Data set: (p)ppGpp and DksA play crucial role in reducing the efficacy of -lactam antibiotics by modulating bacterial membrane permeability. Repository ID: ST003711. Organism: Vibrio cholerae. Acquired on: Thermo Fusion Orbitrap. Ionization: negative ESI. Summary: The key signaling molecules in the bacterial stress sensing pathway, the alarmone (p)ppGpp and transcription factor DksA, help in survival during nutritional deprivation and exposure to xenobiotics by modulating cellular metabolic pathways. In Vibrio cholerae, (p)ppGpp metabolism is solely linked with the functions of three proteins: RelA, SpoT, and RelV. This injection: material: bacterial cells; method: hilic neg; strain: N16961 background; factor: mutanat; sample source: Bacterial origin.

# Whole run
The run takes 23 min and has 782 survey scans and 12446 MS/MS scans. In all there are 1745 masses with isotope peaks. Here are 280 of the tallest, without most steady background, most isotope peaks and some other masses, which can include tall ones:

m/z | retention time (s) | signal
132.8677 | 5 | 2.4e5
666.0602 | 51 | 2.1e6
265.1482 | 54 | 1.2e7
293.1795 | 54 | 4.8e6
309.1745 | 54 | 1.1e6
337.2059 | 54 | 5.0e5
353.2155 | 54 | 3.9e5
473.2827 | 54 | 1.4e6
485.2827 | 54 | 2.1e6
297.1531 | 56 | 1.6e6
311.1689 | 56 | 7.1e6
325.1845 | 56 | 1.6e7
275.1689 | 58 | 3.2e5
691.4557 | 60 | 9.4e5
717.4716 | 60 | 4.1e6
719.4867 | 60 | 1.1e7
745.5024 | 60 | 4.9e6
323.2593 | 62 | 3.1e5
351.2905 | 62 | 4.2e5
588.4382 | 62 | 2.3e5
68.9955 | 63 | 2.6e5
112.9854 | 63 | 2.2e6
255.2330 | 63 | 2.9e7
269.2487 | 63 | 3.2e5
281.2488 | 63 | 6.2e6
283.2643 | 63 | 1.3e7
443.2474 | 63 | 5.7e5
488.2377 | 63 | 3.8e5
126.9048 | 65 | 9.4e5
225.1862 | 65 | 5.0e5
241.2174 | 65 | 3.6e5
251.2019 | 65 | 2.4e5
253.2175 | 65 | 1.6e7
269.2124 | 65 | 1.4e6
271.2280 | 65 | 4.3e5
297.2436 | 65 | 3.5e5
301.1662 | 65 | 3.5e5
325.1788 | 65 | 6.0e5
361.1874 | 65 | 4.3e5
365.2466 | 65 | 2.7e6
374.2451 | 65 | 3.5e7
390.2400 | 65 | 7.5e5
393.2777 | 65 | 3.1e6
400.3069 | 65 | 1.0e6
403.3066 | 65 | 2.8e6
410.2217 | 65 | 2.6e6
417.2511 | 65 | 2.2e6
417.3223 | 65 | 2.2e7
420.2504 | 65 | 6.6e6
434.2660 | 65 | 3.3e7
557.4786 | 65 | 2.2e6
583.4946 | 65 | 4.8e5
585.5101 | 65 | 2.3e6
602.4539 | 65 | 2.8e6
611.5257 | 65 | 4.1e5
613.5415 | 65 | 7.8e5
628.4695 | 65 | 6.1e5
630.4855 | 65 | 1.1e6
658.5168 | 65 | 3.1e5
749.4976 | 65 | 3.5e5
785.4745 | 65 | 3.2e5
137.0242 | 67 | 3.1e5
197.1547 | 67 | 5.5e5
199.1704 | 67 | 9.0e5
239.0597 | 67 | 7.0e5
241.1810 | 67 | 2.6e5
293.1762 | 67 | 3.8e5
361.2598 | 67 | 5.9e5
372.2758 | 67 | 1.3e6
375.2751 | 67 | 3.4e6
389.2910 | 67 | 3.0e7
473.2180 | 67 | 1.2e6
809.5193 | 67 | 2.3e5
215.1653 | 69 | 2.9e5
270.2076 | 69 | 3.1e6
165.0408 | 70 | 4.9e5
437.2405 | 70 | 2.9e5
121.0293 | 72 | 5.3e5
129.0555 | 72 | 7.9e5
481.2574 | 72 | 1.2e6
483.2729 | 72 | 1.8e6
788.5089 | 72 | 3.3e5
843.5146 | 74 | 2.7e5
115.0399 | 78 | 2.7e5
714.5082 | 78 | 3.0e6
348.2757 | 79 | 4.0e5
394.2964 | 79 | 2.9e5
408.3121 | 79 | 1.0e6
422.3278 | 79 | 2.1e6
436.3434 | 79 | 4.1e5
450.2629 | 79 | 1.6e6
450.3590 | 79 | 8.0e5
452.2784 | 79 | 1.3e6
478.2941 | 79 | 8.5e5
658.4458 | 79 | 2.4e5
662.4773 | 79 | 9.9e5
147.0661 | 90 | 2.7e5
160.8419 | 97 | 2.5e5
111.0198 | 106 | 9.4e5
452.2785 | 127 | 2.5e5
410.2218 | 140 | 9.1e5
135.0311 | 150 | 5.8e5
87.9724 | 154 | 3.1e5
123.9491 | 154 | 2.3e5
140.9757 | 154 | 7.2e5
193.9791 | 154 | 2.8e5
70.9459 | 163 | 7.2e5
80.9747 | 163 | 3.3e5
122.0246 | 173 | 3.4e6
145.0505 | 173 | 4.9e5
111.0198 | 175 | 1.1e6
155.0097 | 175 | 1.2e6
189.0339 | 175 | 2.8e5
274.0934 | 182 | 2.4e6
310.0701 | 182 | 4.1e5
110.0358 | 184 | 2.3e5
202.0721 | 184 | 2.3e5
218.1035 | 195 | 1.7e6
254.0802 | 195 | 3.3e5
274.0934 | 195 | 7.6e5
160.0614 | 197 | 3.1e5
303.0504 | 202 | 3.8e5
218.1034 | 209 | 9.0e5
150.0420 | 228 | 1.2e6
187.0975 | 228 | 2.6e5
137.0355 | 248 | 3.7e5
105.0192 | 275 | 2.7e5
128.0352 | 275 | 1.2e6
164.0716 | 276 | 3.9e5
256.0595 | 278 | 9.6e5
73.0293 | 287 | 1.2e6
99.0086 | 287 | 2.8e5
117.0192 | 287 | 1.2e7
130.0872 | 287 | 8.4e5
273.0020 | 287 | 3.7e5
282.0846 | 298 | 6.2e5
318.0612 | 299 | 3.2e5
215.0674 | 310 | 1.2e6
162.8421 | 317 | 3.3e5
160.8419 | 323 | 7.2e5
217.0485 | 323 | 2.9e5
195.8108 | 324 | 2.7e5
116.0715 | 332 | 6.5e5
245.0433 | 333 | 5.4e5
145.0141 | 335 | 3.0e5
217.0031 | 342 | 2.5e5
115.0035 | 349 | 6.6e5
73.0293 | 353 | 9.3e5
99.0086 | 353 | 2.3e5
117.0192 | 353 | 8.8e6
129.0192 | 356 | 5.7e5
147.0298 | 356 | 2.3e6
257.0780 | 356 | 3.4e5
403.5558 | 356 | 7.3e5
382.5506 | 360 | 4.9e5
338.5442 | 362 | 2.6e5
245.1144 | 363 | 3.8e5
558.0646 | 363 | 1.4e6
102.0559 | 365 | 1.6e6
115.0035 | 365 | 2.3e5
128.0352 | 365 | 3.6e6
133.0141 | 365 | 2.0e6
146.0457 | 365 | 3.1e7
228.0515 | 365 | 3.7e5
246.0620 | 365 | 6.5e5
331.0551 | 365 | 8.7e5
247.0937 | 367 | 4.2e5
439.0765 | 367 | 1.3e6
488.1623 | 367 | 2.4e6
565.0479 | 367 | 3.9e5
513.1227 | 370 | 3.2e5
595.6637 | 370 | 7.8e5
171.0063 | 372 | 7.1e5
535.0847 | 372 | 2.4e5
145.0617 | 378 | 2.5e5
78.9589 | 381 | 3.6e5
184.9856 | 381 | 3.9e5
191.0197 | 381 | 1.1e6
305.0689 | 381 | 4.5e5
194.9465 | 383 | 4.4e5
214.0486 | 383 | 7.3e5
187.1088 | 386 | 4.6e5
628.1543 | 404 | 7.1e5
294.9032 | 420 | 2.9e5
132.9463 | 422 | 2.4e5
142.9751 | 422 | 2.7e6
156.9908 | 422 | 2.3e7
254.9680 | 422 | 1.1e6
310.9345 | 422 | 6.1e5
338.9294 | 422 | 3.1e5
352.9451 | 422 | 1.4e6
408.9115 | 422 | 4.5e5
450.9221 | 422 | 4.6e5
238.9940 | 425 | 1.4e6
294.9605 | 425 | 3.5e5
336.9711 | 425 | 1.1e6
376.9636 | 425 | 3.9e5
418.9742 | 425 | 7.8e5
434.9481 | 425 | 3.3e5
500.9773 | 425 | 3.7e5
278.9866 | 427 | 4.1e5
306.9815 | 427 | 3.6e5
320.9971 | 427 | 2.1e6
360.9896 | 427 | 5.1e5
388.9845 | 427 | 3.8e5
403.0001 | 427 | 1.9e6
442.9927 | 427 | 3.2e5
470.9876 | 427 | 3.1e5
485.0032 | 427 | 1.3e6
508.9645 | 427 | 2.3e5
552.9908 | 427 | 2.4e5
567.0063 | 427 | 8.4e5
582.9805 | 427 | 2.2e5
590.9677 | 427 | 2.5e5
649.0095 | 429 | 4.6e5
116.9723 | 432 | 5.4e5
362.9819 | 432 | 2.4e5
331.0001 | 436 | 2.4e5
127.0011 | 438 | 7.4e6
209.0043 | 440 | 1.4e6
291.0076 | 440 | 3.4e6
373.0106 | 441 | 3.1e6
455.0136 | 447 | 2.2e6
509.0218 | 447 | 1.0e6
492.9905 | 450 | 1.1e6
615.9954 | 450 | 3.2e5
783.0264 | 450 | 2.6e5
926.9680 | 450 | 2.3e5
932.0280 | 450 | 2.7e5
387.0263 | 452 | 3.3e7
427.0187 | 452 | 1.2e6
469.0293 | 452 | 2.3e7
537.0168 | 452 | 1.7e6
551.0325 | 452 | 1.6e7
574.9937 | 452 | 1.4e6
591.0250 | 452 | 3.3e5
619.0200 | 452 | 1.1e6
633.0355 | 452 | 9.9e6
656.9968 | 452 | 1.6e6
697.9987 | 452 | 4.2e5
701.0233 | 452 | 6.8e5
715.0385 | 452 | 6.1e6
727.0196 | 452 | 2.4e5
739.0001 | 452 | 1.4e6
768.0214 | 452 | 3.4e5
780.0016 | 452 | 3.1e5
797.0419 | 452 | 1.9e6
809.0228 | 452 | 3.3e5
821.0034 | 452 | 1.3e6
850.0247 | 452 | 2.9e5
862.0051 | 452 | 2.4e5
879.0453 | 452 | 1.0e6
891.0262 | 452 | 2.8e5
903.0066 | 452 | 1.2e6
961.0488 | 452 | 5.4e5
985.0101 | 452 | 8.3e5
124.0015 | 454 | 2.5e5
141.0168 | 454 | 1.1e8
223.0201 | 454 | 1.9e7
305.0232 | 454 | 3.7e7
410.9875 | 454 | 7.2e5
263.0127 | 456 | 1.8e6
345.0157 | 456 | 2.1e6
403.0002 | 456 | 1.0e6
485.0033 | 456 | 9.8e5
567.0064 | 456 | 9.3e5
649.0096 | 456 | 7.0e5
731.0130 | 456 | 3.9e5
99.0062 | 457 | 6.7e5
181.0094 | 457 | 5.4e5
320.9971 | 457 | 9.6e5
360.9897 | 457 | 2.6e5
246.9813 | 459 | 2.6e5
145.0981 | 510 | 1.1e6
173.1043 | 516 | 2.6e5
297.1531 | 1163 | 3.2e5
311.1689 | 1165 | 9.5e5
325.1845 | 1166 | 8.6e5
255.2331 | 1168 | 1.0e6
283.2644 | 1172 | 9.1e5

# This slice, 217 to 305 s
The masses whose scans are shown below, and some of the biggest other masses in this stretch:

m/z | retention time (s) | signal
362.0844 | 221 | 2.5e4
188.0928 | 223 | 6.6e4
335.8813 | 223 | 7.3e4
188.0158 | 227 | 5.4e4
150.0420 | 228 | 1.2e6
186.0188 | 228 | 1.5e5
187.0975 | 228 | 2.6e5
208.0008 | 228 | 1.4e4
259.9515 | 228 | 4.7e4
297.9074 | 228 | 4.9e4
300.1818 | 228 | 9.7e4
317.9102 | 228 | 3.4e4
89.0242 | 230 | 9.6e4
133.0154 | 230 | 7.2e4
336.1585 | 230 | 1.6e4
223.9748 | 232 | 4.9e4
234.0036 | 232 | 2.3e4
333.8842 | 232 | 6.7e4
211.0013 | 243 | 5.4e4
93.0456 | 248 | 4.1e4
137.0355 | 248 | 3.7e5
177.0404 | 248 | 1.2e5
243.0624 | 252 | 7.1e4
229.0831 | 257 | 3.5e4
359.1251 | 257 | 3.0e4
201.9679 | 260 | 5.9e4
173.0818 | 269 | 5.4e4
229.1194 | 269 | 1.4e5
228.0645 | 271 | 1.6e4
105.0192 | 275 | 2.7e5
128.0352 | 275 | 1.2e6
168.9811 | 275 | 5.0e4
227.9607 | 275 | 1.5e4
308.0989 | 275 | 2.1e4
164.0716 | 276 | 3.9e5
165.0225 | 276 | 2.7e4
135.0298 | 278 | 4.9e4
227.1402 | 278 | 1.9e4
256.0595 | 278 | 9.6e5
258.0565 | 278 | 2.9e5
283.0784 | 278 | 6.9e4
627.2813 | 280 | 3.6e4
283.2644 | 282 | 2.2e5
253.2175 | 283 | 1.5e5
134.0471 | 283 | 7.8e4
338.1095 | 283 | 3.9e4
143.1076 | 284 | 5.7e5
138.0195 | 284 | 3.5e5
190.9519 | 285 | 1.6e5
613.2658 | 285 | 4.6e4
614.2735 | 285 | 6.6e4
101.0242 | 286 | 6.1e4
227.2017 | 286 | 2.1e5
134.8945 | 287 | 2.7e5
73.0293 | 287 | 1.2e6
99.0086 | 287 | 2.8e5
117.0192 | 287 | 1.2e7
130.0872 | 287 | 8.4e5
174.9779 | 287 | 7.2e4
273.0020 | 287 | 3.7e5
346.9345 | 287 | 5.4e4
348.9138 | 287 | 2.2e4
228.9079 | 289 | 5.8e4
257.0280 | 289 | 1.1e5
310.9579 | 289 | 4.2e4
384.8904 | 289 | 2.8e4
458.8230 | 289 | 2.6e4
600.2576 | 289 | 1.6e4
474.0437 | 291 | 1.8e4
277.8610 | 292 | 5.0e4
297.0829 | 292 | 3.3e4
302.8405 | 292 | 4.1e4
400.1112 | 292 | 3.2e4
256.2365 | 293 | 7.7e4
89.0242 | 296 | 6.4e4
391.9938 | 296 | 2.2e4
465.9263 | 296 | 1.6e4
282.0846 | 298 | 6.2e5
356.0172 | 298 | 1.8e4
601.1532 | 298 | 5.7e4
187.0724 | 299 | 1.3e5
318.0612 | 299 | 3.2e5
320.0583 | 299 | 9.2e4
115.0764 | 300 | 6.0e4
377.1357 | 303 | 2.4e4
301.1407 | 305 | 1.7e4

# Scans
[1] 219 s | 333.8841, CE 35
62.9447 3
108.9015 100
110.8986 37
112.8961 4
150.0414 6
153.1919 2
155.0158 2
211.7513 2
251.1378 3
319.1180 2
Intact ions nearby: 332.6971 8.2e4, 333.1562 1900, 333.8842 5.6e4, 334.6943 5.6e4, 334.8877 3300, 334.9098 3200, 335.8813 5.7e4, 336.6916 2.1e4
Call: Reads as inorganic or metal-containing ion.

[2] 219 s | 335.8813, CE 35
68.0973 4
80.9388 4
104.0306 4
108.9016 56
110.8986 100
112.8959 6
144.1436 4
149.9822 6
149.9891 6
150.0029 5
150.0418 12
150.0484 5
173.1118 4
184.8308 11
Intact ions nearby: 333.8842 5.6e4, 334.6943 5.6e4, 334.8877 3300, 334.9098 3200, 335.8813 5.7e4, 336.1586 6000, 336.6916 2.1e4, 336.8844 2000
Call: Reads as inorganic or metal-containing ion.

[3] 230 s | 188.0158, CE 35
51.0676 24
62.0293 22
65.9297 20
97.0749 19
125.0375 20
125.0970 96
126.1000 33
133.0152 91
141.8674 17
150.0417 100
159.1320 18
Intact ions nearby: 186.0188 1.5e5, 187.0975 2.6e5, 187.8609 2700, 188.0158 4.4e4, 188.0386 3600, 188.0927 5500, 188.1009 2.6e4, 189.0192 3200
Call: The ion is C5H5ClN5O-. What was isolated is the M+2 isotope of that ion.

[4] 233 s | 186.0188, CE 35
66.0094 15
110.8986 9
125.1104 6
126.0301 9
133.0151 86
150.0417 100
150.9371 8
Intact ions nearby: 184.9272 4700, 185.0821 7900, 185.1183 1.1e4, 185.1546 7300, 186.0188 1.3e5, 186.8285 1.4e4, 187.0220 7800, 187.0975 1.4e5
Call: Likely guanine, Nc1nc(O)c2[nH]cnc2n1 (C5H5N5O, [M+Cl]-).
Chance of each structure for C5H5N5O [M+Cl]-: guanine, Nc1nc(O)c2[nH]cnc2n1 0.85; not listed 0.15
Annotated peaks: 150.0417 C5H4N5O- loss of HCl

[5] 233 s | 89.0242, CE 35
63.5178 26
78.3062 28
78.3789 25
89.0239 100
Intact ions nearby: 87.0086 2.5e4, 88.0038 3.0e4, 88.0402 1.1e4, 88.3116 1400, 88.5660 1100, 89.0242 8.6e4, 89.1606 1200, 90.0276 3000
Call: The ion is C3H5O3-. Possibly formed in the source.

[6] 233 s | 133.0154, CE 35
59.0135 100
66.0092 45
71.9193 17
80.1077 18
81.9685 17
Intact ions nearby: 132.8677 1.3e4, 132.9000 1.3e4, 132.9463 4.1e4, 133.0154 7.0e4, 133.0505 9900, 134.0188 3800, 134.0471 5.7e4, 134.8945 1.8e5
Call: Elutes with scan 4, which has this ion among its fragments, so it may be a piece broken off in the ion source. Going by this scan only: The ion is C5HN4O-. Possibly formed in the source. The spectrum may be mixed.

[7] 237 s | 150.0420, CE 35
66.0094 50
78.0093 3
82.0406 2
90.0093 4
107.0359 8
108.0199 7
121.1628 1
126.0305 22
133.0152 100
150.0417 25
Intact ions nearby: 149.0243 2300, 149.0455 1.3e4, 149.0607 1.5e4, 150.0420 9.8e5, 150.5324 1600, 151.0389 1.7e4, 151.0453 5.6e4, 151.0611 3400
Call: Elutes with scan 4, and together they fit one molecule, C5H5N5O, as [M+Cl]- there and [M-H]- here. [M-H]-, C5H5N5O, Nc1nc2nc[nH]c2c(=O)[nH]1, guanine [level 2]. Class: Imidazopyrimidines.
Annotated peaks: 78.0093 C3N3- loss of C2H4N2O; 82.0406 C3H4N3- loss of C2N2O; 90.0093 C4N3- loss of CH4N2O; 107.0359 C4H3N4- loss of HNCO; 108.0199 C4H2N3O- loss of CH2N2; 150.0417 precursor

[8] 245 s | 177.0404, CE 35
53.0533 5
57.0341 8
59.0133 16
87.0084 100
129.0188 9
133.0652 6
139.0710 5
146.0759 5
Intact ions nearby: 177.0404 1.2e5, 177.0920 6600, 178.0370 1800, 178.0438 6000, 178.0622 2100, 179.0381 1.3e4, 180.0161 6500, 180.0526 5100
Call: The ion is C6H9O6-.
Annotated peaks: 57.0341 C3H5O-; 59.0133 C2H3O2-; 87.0084 C3H3O3- loss of C3H6O3; 129.0188 C5H5O4- loss of CH4O2

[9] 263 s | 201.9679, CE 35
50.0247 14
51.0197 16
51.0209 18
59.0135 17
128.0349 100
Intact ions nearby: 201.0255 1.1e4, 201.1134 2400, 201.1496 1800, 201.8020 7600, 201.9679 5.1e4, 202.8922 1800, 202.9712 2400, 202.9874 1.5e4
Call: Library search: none. Formula: undetermined.

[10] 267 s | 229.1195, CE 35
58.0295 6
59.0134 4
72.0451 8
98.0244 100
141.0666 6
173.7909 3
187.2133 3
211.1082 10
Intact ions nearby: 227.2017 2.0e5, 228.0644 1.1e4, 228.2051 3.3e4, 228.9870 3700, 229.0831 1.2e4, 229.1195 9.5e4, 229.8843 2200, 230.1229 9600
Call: Likely formula C10H18N2O4 ([M-H]-, ion C10H17N2O4-).
Chance of each structure for C10H18N2O4 [M-H]-: CC(=O)NCCCCNC(=O)CCC(=O)O (in silico) 0.07; 4-[2-(2-methylpropanoylamino)ethylamino]-4-oxobutanoic acid, CC(C)C(=O)NCCNC(=O)CCC(=O)O 0.06; 4-[2-(butanoylamino)ethylamino]-4-oxobutanoic acid, CCCC(=O)NCCNC(=O)CCC(=O)O 0.05; not listed 0.82
Annotated peaks: 58.0295 C2H4NO-; 59.0134 C2H3O2-; 72.0451 C3H6NO-; 98.0244 C4H4NO2-; 141.0666 C6H9N2O2- loss of C4H8O2; 211.1082 C10H15N2O3- loss of H2O

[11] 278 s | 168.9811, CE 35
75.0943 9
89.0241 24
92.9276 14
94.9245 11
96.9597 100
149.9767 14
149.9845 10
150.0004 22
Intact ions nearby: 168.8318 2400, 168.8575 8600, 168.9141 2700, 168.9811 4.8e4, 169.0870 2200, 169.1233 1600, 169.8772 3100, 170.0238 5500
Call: Best ion formula, uncertain: C3H5O6S-.
Chance of each structure for C3H6O6S [M-H]-: Glycerone sulfate, O=C(CO)COS(=O)(=O)O 0.12; not listed 0.88
Annotated peaks: 89.0241 C3H5O3- loss of SO3; 96.9597 HO4S- loss of C3H4O2

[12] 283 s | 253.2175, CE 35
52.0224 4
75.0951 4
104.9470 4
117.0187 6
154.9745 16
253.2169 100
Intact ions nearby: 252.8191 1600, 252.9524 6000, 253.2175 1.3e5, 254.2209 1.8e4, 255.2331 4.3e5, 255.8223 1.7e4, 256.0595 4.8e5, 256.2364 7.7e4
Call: Best ion formula, uncertain: C16H29O2-.

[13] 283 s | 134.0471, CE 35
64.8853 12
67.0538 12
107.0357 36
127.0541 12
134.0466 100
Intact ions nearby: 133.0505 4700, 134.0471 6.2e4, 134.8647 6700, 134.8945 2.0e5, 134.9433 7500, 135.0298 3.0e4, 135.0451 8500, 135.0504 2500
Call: The ion is C5H4N5-. This scan alone may not settle the call.
Annotated peaks: 107.0357 C4H3N4- loss of HCN; 134.0466 precursor

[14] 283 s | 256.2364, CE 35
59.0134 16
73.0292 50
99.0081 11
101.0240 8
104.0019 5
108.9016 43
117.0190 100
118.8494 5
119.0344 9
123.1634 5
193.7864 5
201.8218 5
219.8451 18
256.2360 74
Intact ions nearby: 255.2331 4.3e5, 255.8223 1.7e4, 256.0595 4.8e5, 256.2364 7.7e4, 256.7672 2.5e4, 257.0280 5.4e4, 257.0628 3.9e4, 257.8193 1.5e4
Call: The ion is C16H31O2-. What was isolated is the M+1 isotope of that ion. The spectrum may be mixed.

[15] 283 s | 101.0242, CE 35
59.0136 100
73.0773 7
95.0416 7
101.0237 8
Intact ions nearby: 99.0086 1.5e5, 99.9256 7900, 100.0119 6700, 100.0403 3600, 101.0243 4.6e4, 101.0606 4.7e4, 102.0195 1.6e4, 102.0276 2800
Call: The ion is C4H5O3-. This scan alone may not settle the call. The spectrum may be mixed.
Annotated peaks: 59.0136 C2H3O2- loss of C2H2O; 101.0237 precursor

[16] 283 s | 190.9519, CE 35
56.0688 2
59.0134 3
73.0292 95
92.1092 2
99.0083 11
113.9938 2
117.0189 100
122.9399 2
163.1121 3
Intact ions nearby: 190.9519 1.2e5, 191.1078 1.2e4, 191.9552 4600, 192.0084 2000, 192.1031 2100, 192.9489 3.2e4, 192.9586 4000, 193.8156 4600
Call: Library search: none. Formula: undetermined.

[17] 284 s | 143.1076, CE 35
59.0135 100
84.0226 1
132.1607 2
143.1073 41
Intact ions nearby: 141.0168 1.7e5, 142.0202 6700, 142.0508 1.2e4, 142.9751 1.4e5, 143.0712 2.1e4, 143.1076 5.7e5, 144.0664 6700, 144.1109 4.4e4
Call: Likely formula C8H16O2 ([M-H]-, ion C8H15O2-).
Chance of each structure for C8H16O2 [M-H]-: Hexyl acetate, CCCCCCOC(C)=O 0.25; not listed 0.75
Annotated peaks: 59.0135 C2H3O2- loss of C6H12; 143.1073 precursor

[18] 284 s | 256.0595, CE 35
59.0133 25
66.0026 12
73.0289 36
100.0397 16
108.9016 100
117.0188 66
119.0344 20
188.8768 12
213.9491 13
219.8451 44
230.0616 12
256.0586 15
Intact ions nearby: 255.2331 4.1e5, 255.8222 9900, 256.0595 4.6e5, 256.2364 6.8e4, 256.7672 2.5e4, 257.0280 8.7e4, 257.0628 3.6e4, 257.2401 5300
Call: The ion is C8H15ClNO6-. This scan alone may not settle the call.

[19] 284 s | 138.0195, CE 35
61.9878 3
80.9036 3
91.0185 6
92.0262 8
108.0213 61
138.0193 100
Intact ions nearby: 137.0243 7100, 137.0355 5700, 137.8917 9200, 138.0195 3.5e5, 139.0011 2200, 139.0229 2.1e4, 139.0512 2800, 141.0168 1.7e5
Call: Likely formula C6H5NO3 ([M-H]-, ion C6H4NO3-).

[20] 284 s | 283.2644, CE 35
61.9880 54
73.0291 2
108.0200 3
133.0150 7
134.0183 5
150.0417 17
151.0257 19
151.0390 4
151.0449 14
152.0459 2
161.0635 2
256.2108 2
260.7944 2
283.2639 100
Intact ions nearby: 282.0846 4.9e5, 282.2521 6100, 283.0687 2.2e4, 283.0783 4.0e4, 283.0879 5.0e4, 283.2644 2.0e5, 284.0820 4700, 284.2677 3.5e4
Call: The ion is C18H35O2-. Much of the strong signal is not assigned to this ion.

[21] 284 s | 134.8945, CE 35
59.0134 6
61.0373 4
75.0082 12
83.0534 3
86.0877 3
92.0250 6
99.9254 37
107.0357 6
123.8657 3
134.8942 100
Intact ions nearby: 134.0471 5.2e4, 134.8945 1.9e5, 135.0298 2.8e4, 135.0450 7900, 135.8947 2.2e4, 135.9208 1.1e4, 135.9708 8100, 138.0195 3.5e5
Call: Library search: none. Formula: undetermined.

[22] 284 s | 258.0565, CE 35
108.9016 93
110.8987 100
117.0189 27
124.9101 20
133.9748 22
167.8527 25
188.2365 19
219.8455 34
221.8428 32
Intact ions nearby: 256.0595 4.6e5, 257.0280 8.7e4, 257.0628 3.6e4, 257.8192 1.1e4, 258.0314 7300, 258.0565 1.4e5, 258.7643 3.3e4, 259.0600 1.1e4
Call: Reads as inorganic or metal-containing ion.

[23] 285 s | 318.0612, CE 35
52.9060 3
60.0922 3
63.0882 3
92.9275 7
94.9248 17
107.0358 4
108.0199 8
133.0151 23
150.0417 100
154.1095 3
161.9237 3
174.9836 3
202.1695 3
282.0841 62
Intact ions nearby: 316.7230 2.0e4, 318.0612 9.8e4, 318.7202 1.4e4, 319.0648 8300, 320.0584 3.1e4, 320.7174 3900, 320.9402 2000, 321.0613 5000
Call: Likely Guanosine, Nc1nc2c(ncn2C2OC(CO)C(O)C2O)c(=O)[nH]1 (C10H13N5O5, [M+Cl]-). Class: Purine nucleosides.
Chance of each structure for C10H13N5O5 [M+Cl]-: Guanosine, Nc1nc2c(ncn2C2OC(CO)C(O)C2O)c(=O)[nH]1 0.86; not listed 0.14
Annotated peaks: 108.0199 C4H2N3O-; 150.0417 C5H4N5O- (*n1cnc2c(=O)[nH]c(N)nc21); 282.0841 C10H12N5O5- loss of HCl

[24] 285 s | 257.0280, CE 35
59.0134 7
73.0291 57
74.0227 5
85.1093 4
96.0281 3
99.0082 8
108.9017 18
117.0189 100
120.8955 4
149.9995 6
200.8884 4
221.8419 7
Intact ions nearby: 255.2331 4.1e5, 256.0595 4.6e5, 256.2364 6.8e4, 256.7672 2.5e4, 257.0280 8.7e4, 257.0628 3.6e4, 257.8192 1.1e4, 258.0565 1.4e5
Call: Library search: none. Formula: undetermined.

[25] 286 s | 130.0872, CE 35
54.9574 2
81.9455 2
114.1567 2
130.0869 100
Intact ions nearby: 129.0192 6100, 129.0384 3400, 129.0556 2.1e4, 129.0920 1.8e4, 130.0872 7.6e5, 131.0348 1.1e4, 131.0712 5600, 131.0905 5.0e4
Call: The ion is C6H12NO2-. This scan alone may not settle the call.

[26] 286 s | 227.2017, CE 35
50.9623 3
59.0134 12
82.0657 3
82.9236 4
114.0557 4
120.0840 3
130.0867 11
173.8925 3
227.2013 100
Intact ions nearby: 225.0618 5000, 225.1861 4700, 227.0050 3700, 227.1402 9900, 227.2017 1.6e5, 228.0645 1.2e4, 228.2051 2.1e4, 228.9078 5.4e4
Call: Best ion formula, uncertain: C14H27O2-.

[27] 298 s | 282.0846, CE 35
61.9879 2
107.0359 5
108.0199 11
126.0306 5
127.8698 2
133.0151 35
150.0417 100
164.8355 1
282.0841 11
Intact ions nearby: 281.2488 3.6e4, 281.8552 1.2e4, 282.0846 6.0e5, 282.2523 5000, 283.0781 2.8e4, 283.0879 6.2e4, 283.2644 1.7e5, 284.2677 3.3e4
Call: This mass peaks at the same time as that of scan 23, and the two masses fit one molecule, C10H13N5O5, as [M+Cl]- there and [M-H]- here. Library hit: Guanosine; C10H13N5O5; [M-H]-; C1(O)C(O)C(CO)OC1n1cnc2c(=O)nc(N)[nH]c21. (Purine nucleosides).
Annotated peaks: 107.0359 C4H3N4-; 108.0199 C4H2N3O-; 126.0306 C4H4N3O2-; 150.0417 C5H4N5O- (*n1cnc2c(=O)nc(N)[nH]c21); 282.0841 precursor

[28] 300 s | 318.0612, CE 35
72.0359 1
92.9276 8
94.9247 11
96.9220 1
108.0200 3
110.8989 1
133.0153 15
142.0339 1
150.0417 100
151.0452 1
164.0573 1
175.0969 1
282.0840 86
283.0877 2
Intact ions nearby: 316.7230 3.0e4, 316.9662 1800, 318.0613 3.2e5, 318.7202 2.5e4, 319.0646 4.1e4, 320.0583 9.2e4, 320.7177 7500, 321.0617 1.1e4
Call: Likely Guanosine, Nc1nc2c(ncn2C2OC(CO)C(O)C2O)c(=O)[nH]1 (C10H13N5O5, [M+Cl]-). Class: Purine nucleosides.
Chance of each structure for C10H13N5O5 [M+Cl]-: Guanosine, Nc1nc2c(ncn2C2OC(CO)C(O)C2O)c(=O)[nH]1 0.87; not listed 0.13
Annotated peaks: 150.0417 C5H4N5O- (*n1cnc2c(=O)[nH]c(N)nc21); 282.0840 C10H12N5O5- loss of HCl

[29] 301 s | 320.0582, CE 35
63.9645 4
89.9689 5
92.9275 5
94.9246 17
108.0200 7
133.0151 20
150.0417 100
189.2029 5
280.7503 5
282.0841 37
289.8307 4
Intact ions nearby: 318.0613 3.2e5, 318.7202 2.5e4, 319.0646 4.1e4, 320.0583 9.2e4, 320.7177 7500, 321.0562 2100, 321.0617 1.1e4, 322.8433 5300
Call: [M+Cl]- of C10H13N5O5; a weak lead is Guanosine, Nc1nc2c(ncn2C2OC(CO)C(O)C2O)c(=O)[nH]1 or something close to it. What was isolated is the M+2 isotope of that ion.

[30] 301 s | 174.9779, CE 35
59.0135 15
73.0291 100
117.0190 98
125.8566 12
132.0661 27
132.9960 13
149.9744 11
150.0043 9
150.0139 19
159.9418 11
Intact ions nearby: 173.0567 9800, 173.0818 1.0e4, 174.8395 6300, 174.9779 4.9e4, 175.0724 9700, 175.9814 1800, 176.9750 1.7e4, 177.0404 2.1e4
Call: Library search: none. Formula: undetermined.

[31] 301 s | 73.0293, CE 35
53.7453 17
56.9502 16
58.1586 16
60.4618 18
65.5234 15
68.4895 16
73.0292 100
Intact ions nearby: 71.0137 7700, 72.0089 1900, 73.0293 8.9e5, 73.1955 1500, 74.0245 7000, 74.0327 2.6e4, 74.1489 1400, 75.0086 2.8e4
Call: The ion is C3H5O2-. Possibly formed in the source.

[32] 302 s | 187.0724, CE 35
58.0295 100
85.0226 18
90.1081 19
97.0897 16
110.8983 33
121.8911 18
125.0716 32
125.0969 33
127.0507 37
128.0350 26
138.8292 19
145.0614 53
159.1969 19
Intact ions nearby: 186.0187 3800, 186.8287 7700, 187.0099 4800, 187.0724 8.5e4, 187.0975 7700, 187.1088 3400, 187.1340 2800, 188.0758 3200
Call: The ion is C7H11N2O4-. Class: Carboxylic acids and derivatives.
Annotated peaks: 58.0295 C2H4NO-; 125.0716 C6H9N2O- loss of CH2O3; 127.0507 C5H7N2O2- loss of C2H4O2; 128.0350 C5H6NO3- loss of C2H5NO; 145.0614 C5H9N2O3- loss of C2H2O

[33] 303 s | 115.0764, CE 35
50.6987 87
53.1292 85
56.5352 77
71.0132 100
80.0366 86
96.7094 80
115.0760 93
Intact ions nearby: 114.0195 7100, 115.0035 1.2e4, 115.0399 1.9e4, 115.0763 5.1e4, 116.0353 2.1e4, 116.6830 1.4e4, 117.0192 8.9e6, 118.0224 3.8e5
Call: The ion is C6H11O2-. This scan alone may not settle the call. Much of the strong signal is not assigned to this ion.

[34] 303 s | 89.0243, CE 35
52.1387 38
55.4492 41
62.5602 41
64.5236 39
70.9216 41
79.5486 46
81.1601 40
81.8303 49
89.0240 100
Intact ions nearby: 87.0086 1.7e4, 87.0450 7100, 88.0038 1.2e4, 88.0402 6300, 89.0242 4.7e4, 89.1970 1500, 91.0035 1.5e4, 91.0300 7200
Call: Best ion formula, uncertain: C3H5O3-. Possibly formed in the source. Much of the strong signal is not assigned to this ion.

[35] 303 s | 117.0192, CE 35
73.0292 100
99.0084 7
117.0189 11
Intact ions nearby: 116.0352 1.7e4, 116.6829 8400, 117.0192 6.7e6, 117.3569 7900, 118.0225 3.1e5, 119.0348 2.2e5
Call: Likely Succinic acid, O=C(O)CCC(=O)O (C4H6O4, [M-H]-).
Chance of each structure for C4H6O4 [M-H]-: Succinic acid, O=C(O)CCC(=O)O 0.72; not listed 0.28
Annotated peaks: 73.0292 C3H5O2- loss of CO2; 99.0084 C4H3O3- loss of H2O; 117.0189 precursor

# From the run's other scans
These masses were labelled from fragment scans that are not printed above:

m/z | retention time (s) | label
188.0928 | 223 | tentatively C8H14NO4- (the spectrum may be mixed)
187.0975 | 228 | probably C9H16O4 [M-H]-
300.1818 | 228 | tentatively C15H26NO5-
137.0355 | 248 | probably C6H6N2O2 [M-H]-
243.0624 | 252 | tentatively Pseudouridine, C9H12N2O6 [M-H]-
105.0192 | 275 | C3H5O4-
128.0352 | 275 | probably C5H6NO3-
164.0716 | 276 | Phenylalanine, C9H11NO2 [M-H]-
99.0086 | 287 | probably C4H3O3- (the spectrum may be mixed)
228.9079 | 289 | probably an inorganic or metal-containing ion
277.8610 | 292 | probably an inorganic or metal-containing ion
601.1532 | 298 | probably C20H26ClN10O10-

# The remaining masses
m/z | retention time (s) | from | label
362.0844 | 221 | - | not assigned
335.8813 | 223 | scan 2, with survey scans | probably an isotope peak of 333.8842
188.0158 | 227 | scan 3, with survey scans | probably an isotope peak of 186.0188
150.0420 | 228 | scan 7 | putatively guanine, C5H5N5O [M-H]-
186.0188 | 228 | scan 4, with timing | probably [M+Cl]- of the molecule that gives 150.0420 (putatively guanine)
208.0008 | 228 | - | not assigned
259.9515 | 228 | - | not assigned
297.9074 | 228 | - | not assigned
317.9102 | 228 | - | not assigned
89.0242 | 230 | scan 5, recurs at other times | probably C3H5O3- (perhaps background, or a peak's tail)
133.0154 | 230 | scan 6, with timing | C5HN4O-, probably an in-source fragment of the molecule that gives 150.0420 (putatively guanine)
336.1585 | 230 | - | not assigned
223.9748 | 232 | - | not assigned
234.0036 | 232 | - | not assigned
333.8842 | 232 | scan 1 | probably an inorganic or metal-containing ion
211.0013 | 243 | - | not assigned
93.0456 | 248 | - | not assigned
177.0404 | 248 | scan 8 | C6H9O6-
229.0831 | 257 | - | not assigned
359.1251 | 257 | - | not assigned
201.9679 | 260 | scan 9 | not assigned
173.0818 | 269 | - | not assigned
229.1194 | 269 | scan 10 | probably C10H18N2O4 [M-H]-
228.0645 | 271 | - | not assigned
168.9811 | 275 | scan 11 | tentatively C3H5O6S-
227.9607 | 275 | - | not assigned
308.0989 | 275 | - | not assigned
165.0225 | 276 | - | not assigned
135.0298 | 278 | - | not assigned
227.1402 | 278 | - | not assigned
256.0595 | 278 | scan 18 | probably C8H15ClNO6-
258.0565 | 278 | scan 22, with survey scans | probably an isotope peak of 256.0595
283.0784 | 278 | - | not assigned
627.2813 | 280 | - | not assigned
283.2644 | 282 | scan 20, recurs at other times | probably C18H35O2- (the spectrum may be mixed) (perhaps background, or a peak's tail)
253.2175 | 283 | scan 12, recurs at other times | tentatively C16H29O2- (perhaps background, or a peak's tail)
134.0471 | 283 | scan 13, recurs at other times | probably C5H4N5- (perhaps background, or a peak's tail)
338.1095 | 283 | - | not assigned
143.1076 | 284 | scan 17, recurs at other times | probably C8H16O2 [M-H]- (perhaps background, or a peak's tail)
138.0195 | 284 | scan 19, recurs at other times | probably C6H5NO3 [M-H]- (perhaps background, or a peak's tail)
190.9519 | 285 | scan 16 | not assigned
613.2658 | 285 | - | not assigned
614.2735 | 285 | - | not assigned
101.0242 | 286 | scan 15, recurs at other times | probably C4H5O3- (the spectrum may be mixed) (perhaps background, or a peak's tail)
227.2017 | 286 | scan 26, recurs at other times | tentatively C14H27O2- (perhaps background, or a peak's tail)
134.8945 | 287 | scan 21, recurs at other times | not assigned (perhaps background, or a peak's tail)
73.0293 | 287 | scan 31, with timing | C3H5O2-, probably an in-source fragment of the molecule that gives 117.0192 (likely Succinic acid)
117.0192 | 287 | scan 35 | likely Succinic acid, C4H6O4 [M-H]-
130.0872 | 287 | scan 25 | probably C6H12NO2-
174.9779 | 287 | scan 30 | not assigned
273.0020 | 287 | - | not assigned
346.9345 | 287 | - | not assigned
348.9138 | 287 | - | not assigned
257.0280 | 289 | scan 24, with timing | probably [2M+Na-2H]- of the molecule that gives 117.0192 (likely Succinic acid)
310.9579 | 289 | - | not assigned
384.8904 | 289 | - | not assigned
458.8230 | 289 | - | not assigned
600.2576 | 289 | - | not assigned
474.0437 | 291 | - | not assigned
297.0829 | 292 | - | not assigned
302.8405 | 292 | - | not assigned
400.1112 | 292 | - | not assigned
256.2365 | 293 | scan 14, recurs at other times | perhaps an isotope peak of C16H31O2- (perhaps background, or a peak's tail)
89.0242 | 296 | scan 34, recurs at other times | tentatively C3H5O3- (the spectrum may be mixed) (perhaps background, or a peak's tail)
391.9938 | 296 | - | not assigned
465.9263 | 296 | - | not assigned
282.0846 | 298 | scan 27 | putatively Guanosine, C10H13N5O5 [M-H]-
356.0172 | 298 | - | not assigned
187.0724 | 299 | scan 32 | C7H11N2O4-
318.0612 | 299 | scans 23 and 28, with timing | probably [M+Cl]- of the molecule that gives 282.0846 (putatively Guanosine)
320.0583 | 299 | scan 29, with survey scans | probably an isotope peak of 318.0612
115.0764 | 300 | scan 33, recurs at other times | probably C6H11O2- (the spectrum may be mixed) (perhaps background, or a peak's tail)
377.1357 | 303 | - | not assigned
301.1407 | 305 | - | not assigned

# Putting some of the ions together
- At 228 s, 3 masses probably come from one molecule, putatively guanine (C5H5N5O): 150.0420 [M-H]-, 186.0188 [M+Cl]- and 133.0154 fragment.
- At 287 s, 3 masses probably come from one molecule, likely Succinic acid (C4H6O4): 117.0192 [M-H]-, 257.0280 [2M+Na-2H]- and 73.0293 fragment.
- At 298 s, 2 masses probably come from one molecule, putatively Guanosine (C10H13N5O5): 282.0846 [M-H]- and 318.0612 [M+Cl]-.